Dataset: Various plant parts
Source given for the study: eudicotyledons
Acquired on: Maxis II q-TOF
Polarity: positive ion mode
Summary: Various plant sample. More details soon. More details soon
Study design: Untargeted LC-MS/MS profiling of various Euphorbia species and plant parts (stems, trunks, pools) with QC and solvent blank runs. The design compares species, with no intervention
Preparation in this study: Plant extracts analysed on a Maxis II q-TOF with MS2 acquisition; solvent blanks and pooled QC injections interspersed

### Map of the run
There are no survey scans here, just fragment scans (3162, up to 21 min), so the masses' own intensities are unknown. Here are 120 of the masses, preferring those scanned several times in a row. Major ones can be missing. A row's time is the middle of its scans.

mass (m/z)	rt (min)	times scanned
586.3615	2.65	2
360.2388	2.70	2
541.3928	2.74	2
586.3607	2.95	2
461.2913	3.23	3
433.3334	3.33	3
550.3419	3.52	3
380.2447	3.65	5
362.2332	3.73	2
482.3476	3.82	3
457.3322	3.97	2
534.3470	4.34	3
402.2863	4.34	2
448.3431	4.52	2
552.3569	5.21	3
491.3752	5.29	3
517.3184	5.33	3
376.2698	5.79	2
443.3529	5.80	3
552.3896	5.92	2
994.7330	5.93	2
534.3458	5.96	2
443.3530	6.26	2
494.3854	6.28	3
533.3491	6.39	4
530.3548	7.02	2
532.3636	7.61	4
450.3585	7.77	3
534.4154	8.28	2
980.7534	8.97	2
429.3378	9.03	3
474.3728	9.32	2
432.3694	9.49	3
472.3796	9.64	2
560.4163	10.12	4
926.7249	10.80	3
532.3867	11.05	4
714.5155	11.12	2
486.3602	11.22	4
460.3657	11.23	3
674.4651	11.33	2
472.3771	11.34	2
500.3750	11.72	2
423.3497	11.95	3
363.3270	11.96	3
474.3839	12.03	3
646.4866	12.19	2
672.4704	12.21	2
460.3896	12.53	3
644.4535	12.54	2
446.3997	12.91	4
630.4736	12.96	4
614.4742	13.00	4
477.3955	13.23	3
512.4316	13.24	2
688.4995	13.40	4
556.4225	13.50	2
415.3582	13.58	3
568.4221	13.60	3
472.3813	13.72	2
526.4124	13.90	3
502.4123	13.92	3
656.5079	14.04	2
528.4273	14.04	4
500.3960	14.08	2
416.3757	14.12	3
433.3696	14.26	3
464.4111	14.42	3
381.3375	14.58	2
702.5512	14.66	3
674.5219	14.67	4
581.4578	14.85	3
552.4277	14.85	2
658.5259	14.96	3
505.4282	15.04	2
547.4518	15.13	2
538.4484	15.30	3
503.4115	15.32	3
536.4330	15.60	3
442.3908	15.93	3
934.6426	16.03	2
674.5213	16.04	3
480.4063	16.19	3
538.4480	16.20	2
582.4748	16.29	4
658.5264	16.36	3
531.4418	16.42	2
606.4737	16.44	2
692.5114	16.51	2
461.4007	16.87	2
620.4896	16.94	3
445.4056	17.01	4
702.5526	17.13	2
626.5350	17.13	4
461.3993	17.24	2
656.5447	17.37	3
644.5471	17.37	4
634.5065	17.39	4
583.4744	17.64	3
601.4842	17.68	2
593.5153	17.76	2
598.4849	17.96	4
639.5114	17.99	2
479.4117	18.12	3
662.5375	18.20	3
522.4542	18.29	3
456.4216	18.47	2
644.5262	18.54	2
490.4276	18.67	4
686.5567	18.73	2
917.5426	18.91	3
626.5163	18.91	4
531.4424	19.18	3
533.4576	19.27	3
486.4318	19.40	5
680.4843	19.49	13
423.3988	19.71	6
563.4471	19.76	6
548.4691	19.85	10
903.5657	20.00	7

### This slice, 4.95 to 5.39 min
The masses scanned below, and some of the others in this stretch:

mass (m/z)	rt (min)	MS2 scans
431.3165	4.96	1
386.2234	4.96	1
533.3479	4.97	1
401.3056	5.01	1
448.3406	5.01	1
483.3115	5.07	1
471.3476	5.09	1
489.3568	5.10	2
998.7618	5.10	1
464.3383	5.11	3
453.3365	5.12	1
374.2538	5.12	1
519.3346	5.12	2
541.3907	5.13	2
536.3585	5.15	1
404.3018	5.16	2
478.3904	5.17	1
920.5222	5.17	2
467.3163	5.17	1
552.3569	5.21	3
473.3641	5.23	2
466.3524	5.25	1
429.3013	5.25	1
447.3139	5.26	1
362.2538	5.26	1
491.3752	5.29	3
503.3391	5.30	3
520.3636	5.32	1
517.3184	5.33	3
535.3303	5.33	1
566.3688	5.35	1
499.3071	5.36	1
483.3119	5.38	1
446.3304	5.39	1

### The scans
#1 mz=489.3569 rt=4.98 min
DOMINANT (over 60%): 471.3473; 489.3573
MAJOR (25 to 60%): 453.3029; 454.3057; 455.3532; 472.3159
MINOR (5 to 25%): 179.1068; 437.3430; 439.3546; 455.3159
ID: Tentative composition C30H49O5+. This scan alone may not settle the call.

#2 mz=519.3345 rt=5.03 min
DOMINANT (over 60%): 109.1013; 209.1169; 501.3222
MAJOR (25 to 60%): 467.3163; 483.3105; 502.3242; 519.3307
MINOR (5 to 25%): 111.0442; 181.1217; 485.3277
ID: Tentative composition C30H47O7+. This scan alone may not settle the call. Confidence 0.73.
Ranked candidates for C30H46O7 [M+H]+: Cucurbitacin F, CC(C)(O)C=CC(=O)C(C)(O)C1C(O)CC2(C)C3CC=C4C(CC(O)C(O)C4(C)C)C3(C)C(=O)CC12C 15%; CC(C)(C=CCC(C(=O)O)C1C(O)CC2(C)C3=CC(=O)C4C(C)(C)C(O)CCC4(C)C3CCC12C)OO 4%; not listed 81%
Fragment ions: m/z 109.1013 C8H13+; m/z 111.0442 C6H7O2+; m/z 209.1169 C12H17O3+; m/z 483.3105 C30H43O5+ (loss of 2 H2O); m/z 501.3222 C30H45O6+ (loss of H2O); m/z 519.3307 C30H47O7+ precursor

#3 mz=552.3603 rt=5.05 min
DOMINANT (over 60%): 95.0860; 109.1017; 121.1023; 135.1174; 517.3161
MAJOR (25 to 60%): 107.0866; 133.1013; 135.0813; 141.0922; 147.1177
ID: Fragments with one fitting formula: 141.0922 C8H13O2+, 109.1017 C8H13+, 107.0866 C8H11+, 95.0860 C7H11+. Formula: undetermined. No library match.

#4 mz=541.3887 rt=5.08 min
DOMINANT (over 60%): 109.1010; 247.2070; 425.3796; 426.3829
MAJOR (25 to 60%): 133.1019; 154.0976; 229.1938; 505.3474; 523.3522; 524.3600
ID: Fragments with one fitting formula: 154.0976 C7H12N3O+, 109.1010 C8H13+. Formula: undetermined. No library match.

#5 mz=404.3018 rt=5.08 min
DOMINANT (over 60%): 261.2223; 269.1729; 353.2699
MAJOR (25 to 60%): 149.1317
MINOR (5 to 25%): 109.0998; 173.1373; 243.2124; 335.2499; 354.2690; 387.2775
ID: Mass differences fit NH3 to 387.2775. Formula: undetermined. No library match.

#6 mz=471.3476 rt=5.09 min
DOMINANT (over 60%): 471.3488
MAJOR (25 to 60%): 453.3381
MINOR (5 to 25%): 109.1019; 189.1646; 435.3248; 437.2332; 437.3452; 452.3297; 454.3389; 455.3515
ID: Ion formula C30H47O4+; adduct and structure open. Confidence 1.00.
Fragment ions: m/z 109.1019 C8H13+; m/z 189.1646 C14H21+; m/z 435.3248 C30H43O2+ (loss of 2 H2O); m/z 452.3297 C30H44O3+•; m/z 453.3381 C30H45O3+ (loss of H2O); m/z 471.3488 C30H47O4+ precursor

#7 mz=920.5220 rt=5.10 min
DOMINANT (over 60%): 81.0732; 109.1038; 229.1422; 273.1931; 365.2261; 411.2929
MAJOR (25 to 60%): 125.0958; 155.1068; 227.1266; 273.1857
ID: Tentative composition C45H78NO18+. Confidence 0.57.
Fragment ions: m/z 125.0958 C8H13O+; m/z 155.1068 C9H15O2+; m/z 273.1857 C18H25O2+; m/z 365.2261 C28H29+; m/z 411.2929 C27H39O3+

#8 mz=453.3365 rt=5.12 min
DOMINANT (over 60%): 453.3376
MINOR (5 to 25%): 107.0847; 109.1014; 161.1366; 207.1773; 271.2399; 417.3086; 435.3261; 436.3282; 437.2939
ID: Tentative composition C30H45O3+.

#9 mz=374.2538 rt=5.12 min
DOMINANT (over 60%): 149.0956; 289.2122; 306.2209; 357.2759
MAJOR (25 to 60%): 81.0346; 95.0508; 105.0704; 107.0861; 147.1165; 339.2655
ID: Tentative composition C19H36NO6+. This scan alone may not settle the call.

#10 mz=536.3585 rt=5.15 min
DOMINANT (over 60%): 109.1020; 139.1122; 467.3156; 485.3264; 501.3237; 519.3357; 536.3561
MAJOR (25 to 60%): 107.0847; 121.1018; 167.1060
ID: Mass differences fit H2O + NH3 to 501.3237. Fragments with one fitting formula: 109.1020 C8H13+. Formula: undetermined. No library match. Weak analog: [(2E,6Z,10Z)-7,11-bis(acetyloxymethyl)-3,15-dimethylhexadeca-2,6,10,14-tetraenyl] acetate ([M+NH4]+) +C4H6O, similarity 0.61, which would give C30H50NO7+.

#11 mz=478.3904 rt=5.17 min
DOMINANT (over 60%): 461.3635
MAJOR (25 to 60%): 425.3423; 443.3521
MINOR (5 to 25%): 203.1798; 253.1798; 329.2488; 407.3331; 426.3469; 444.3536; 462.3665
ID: Likely formula C29H48O4 ([M+NH4]+, ion C29H52NO4+). Confidence 0.95.
Fragment ions: m/z 203.1798 C15H23+; m/z 253.1798 C15H25O3+; m/z 407.3331 C29H43O+; m/z 425.3423 C29H45O2+ (loss of 2 H2O + NH3); m/z 443.3521 C29H47O3+ (loss of H2O + NH3); m/z 461.3635 C29H49O4+ (loss of NH3)

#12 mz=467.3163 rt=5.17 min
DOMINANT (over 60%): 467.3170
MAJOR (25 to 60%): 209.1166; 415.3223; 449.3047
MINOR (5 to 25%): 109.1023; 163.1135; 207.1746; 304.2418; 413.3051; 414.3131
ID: Tentative composition C30H43O4+. Confidence 0.82.
Ranked candidates for C30H42O4 [M+H]+: Ochraceolide C, C=C1C(=O)OC2CC3(C)CCC4(C)C(CCC5C6(C)CCC(=O)C(C)(C)C6C(=O)CC54C)C3C12 15%; not listed 85%
Fragment ions: m/z 109.1023 C8H13+; m/z 207.1746 C14H23O+; m/z 209.1166 C12H17O3+; m/z 304.2418 C20H32O2+•; m/z 413.3051 C27H41O3+ (loss of C3H2O); m/z 414.3131 C27H42O3+•; m/z 449.3047 C30H41O3+ (loss of H2O); m/z 467.3170 C30H43O4+ precursor

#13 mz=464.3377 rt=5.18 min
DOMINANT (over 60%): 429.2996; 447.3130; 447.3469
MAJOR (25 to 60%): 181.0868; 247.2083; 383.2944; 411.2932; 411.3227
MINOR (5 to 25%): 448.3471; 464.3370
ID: Tentative composition C27H46NO5+. Confidence 0.88.
Fragment ions: m/z 181.0868 C10H13O3+; m/z 247.2083 C17H27O+; m/z 383.2944 C26H39O2+; m/z 411.2932 C27H39O3+ (loss of 2 H2O + NH3); m/z 429.2996 C27H41O4+ (loss of H2O + NH3); m/z 447.3130 C27H43O5+ (loss of NH3); m/z 464.3370 C27H46NO5+ precursor

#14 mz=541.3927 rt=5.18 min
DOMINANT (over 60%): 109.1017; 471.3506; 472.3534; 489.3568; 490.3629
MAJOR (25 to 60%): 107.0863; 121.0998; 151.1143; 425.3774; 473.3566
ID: Tentative composition C30H54NO7+. What was isolated is the M+1 isotope of that ion.

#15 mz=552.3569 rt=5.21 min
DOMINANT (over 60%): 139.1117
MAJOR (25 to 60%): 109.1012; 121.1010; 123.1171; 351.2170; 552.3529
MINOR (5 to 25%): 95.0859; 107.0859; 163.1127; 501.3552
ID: Likely formula C30H46O8 ([M+NH4]+, ion C30H50NO8+). Confidence 0.83.
Fragment ions: m/z 95.0859 C7H11+; m/z 107.0859 C8H11+; m/z 109.1012 C8H13+; m/z 139.1117 C9H15O+; m/z 163.1127 C11H15O+; m/z 351.2170 C20H31O5+; m/z 552.3529 C30H50NO8+ precursor

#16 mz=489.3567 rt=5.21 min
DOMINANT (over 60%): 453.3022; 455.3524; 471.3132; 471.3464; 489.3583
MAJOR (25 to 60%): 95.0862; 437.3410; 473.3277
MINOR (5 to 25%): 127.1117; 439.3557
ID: Tentative composition C30H49O5+.

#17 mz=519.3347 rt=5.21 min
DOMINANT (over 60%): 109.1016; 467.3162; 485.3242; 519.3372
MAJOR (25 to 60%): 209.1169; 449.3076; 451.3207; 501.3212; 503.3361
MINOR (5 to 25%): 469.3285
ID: Tentative composition C30H47O7+. This scan alone may not settle the call. Confidence 0.81.
Ranked candidates for C30H46O7 [M+H]+: Cucurbitacin F, CC(C)(O)C=CC(=O)C(C)(O)C1C(O)CC2(C)C3CC=C4C(CC(O)C(O)C4(C)C)C3(C)C(=O)CC12C 17%; CC(C)(C=CCC(C(=O)O)C1C(O)CC2(C)C3=CC(=O)C4C(C)(C)C(O)CCC4(C)C3CCC12C)OO 5%; not listed 78%
Fragment ions: m/z 109.1016 C8H13+; m/z 209.1169 C12H17O3+; m/z 501.3212 C30H45O6+ (loss of H2O); m/z 519.3372 C30H47O7+ precursor

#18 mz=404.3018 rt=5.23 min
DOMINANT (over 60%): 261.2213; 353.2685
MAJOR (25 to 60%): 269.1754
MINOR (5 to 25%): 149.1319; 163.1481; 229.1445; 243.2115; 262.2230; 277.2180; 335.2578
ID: Likely formula C21H38O6 ([M+NH4]+, ion C21H42NO6+).

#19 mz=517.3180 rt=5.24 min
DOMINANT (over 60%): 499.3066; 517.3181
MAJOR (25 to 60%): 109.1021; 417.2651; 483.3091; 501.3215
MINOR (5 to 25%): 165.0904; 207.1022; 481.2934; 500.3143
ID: Ion formula C30H45O7+; adduct and structure open. Confidence 1.00.
Fragment ions: m/z 109.1021 C8H13+; m/z 207.1022 C12H15O3+; m/z 417.2651 C25H37O5+ (loss of C5H8O2); m/z 499.3066 C30H43O6+ (loss of H2O); m/z 500.3143 C30H44O6+•; m/z 517.3181 C30H45O7+ precursor

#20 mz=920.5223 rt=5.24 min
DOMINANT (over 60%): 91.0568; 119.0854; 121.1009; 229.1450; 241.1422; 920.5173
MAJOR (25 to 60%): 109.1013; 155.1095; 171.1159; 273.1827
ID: Fragments with one fitting formula: 119.0854 C9H11+, 109.1013 C8H13+. Formula: undetermined. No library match.

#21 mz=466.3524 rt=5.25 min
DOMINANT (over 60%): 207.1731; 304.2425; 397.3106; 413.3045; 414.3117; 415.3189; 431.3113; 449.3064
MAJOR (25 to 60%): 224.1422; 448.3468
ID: Formula: undetermined. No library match.

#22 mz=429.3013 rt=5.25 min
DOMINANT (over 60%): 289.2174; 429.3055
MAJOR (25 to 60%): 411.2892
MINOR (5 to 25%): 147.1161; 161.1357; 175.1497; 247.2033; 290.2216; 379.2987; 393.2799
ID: Mass differences fit 2 H2O to 393.2799. Formula candidates: C25H42NaO4+, score 0.21. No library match.

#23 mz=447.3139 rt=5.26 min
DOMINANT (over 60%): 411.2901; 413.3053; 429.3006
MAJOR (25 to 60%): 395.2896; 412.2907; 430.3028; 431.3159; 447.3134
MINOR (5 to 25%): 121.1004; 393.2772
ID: Ion formula C27H43O5+; adduct and structure open.

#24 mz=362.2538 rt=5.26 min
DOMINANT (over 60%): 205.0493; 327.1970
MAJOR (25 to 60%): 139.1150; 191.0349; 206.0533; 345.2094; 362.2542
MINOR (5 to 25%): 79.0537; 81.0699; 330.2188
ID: Fragments with one fitting formula: 81.0699 C6H9+. Formula: undetermined. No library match.

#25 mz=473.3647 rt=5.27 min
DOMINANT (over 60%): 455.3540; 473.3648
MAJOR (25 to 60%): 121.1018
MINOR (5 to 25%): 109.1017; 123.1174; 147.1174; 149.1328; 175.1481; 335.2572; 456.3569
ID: Likely formula C30H48O4 ([M+H]+, ion C30H49O4+). Confidence 0.84.
Fragment ions: m/z 109.1017 C8H13+; m/z 335.2572 C21H35O3+ (loss of C9H14O); m/z 455.3540 C30H47O3+ (loss of H2O); m/z 473.3648 C30H49O4+ precursor

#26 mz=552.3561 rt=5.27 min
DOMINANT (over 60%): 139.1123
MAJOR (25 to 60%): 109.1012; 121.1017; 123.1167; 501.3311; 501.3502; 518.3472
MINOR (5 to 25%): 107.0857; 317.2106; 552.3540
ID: Tentative composition C30H50NO8+. Confidence 0.84.
Fragment ions: m/z 107.0857 C8H11+; m/z 109.1012 C8H13+; m/z 139.1123 C9H15O+; m/z 317.2106 C20H29O3+; m/z 501.3311 C26H47NO8+•; m/z 552.3540 C30H50NO8+ precursor

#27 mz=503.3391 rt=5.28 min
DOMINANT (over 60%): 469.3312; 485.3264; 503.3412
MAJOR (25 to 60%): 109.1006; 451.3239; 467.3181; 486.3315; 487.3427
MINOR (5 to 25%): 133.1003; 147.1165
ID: Ion formula C30H47O6+; adduct and structure open. This scan alone may not settle the call.

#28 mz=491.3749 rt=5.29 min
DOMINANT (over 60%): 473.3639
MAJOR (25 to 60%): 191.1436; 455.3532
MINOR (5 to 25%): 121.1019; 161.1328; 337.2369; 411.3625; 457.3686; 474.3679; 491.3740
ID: Tentative composition C30H51O5+. Confidence 0.76.
Fragment ions: m/z 191.1436 C13H19O+; m/z 337.2369 C20H33O4+ (loss of C10H18O); m/z 411.3625 C29H47O+ (loss of CH4O4); m/z 455.3532 C30H47O3+ (loss of 2 H2O); m/z 473.3639 C30H49O4+ (loss of H2O); m/z 491.3740 C30H51O5+ precursor

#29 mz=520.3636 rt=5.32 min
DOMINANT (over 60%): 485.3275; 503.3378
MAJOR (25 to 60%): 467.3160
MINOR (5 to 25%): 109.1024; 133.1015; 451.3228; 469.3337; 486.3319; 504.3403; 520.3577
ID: Ion formula C30H50NO6+; adduct and structure open. This ion alone may not settle the call. Confidence 0.96.
Fragment ions: m/z 109.1024 C8H13+; m/z 467.3160 C30H43O4+ (loss of 2 H2O + NH3); m/z 485.3275 C30H45O5+ (loss of H2O + NH3); m/z 503.3378 C30H47O6+ (loss of NH3)

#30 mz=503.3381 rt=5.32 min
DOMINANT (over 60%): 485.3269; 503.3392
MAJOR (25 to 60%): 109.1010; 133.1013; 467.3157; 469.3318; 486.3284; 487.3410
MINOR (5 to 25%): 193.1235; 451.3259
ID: Ion formula C30H47O6+; adduct and structure open. Confidence 0.99.
Fragment ions: m/z 109.1010 C8H13+; m/z 193.1235 C12H17O2+; m/z 467.3157 C30H43O4+ (loss of 2 H2O); m/z 485.3269 C30H45O5+ (loss of H2O); m/z 503.3392 C30H47O6+ precursor

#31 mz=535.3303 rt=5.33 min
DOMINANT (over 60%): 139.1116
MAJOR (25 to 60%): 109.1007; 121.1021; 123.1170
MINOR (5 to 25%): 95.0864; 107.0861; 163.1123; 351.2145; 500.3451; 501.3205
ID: Tentative composition C30H47O8+. This ion alone may not settle the call. Confidence 0.51.
Fragment ions: m/z 95.0864 C7H11+; m/z 107.0861 C8H11+; m/z 109.1007 C8H13+; m/z 139.1116 C9H15O+; m/z 163.1123 C11H15O+

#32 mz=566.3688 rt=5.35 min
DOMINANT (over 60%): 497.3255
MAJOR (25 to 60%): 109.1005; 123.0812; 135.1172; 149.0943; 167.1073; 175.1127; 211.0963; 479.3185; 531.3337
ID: Tentative composition C31H52NO8+. Confidence 0.54.
Fragment ions: m/z 123.0812 C8H11O+; m/z 167.1073 C10H15O2+; m/z 175.1127 C12H15O+; m/z 211.0963 C11H15O4+; m/z 531.3337 C31H47O7+ (loss of H2O + NH3)

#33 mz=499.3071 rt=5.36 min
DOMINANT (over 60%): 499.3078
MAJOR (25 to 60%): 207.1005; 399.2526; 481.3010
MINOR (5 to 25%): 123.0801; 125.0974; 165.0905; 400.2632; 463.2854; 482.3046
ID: Likely formula C30H42O6 ([M+H]+, ion C30H43O6+).

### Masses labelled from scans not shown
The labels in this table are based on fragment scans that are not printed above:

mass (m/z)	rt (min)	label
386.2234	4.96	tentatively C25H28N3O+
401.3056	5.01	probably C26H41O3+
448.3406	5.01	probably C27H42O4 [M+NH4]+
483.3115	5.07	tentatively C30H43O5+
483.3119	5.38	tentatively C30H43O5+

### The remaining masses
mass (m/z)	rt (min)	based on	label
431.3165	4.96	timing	probably [M+H]+ of the molecule that gives 448.3406 (C27H42O4)
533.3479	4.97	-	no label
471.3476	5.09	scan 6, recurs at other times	C30H47O4+ (perhaps background, or a peak's tail)
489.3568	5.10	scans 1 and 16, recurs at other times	tentatively C30H49O5+ (perhaps background, or a peak's tail)
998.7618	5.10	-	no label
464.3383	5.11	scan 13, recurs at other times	tentatively C27H46NO5+ (perhaps background, or a peak's tail)
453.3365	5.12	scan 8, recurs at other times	tentatively C30H45O3+ (perhaps background, or a peak's tail)
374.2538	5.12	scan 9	tentatively C19H36NO6+
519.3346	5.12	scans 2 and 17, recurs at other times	tentatively C30H47O7+ (perhaps background, or a peak's tail)
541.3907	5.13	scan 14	perhaps an isotope peak of C30H54NO7+
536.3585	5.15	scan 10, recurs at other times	no label (perhaps background, or a peak's tail)
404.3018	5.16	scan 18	probably C21H38O6 [M+NH4]+
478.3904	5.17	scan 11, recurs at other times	probably C29H48O4 [M+NH4]+ (perhaps background, or a peak's tail)
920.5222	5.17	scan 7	tentatively C45H78NO18+
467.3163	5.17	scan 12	tentatively C30H43O4+
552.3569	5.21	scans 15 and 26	probably C30H46O8 [M+NH4]+
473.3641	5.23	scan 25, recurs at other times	probably C30H48O4 [M+H]+ (perhaps background, or a peak's tail)
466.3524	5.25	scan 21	no label
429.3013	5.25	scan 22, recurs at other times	no label (perhaps background, or a peak's tail)
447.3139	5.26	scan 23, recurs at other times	probably C27H43O5+ (perhaps background, or a peak's tail)
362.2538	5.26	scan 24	no label
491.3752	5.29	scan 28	tentatively C30H51O5+
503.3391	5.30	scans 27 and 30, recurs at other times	probably C30H47O6+ (perhaps background, or a peak's tail)
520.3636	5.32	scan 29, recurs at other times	probably C30H50NO6+ (perhaps background, or a peak's tail)
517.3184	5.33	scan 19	C30H45O7+
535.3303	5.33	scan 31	tentatively C30H47O8+
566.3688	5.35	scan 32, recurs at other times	tentatively C31H52NO8+ (perhaps background, or a peak's tail)
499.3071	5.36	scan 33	probably C30H42O6 [M+H]+
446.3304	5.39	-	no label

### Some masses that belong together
- At 5.01 min, 2 masses probably come from one molecule, C27H42O4: 448.3406 [M+NH4]+ and 431.3165 [M+H]+.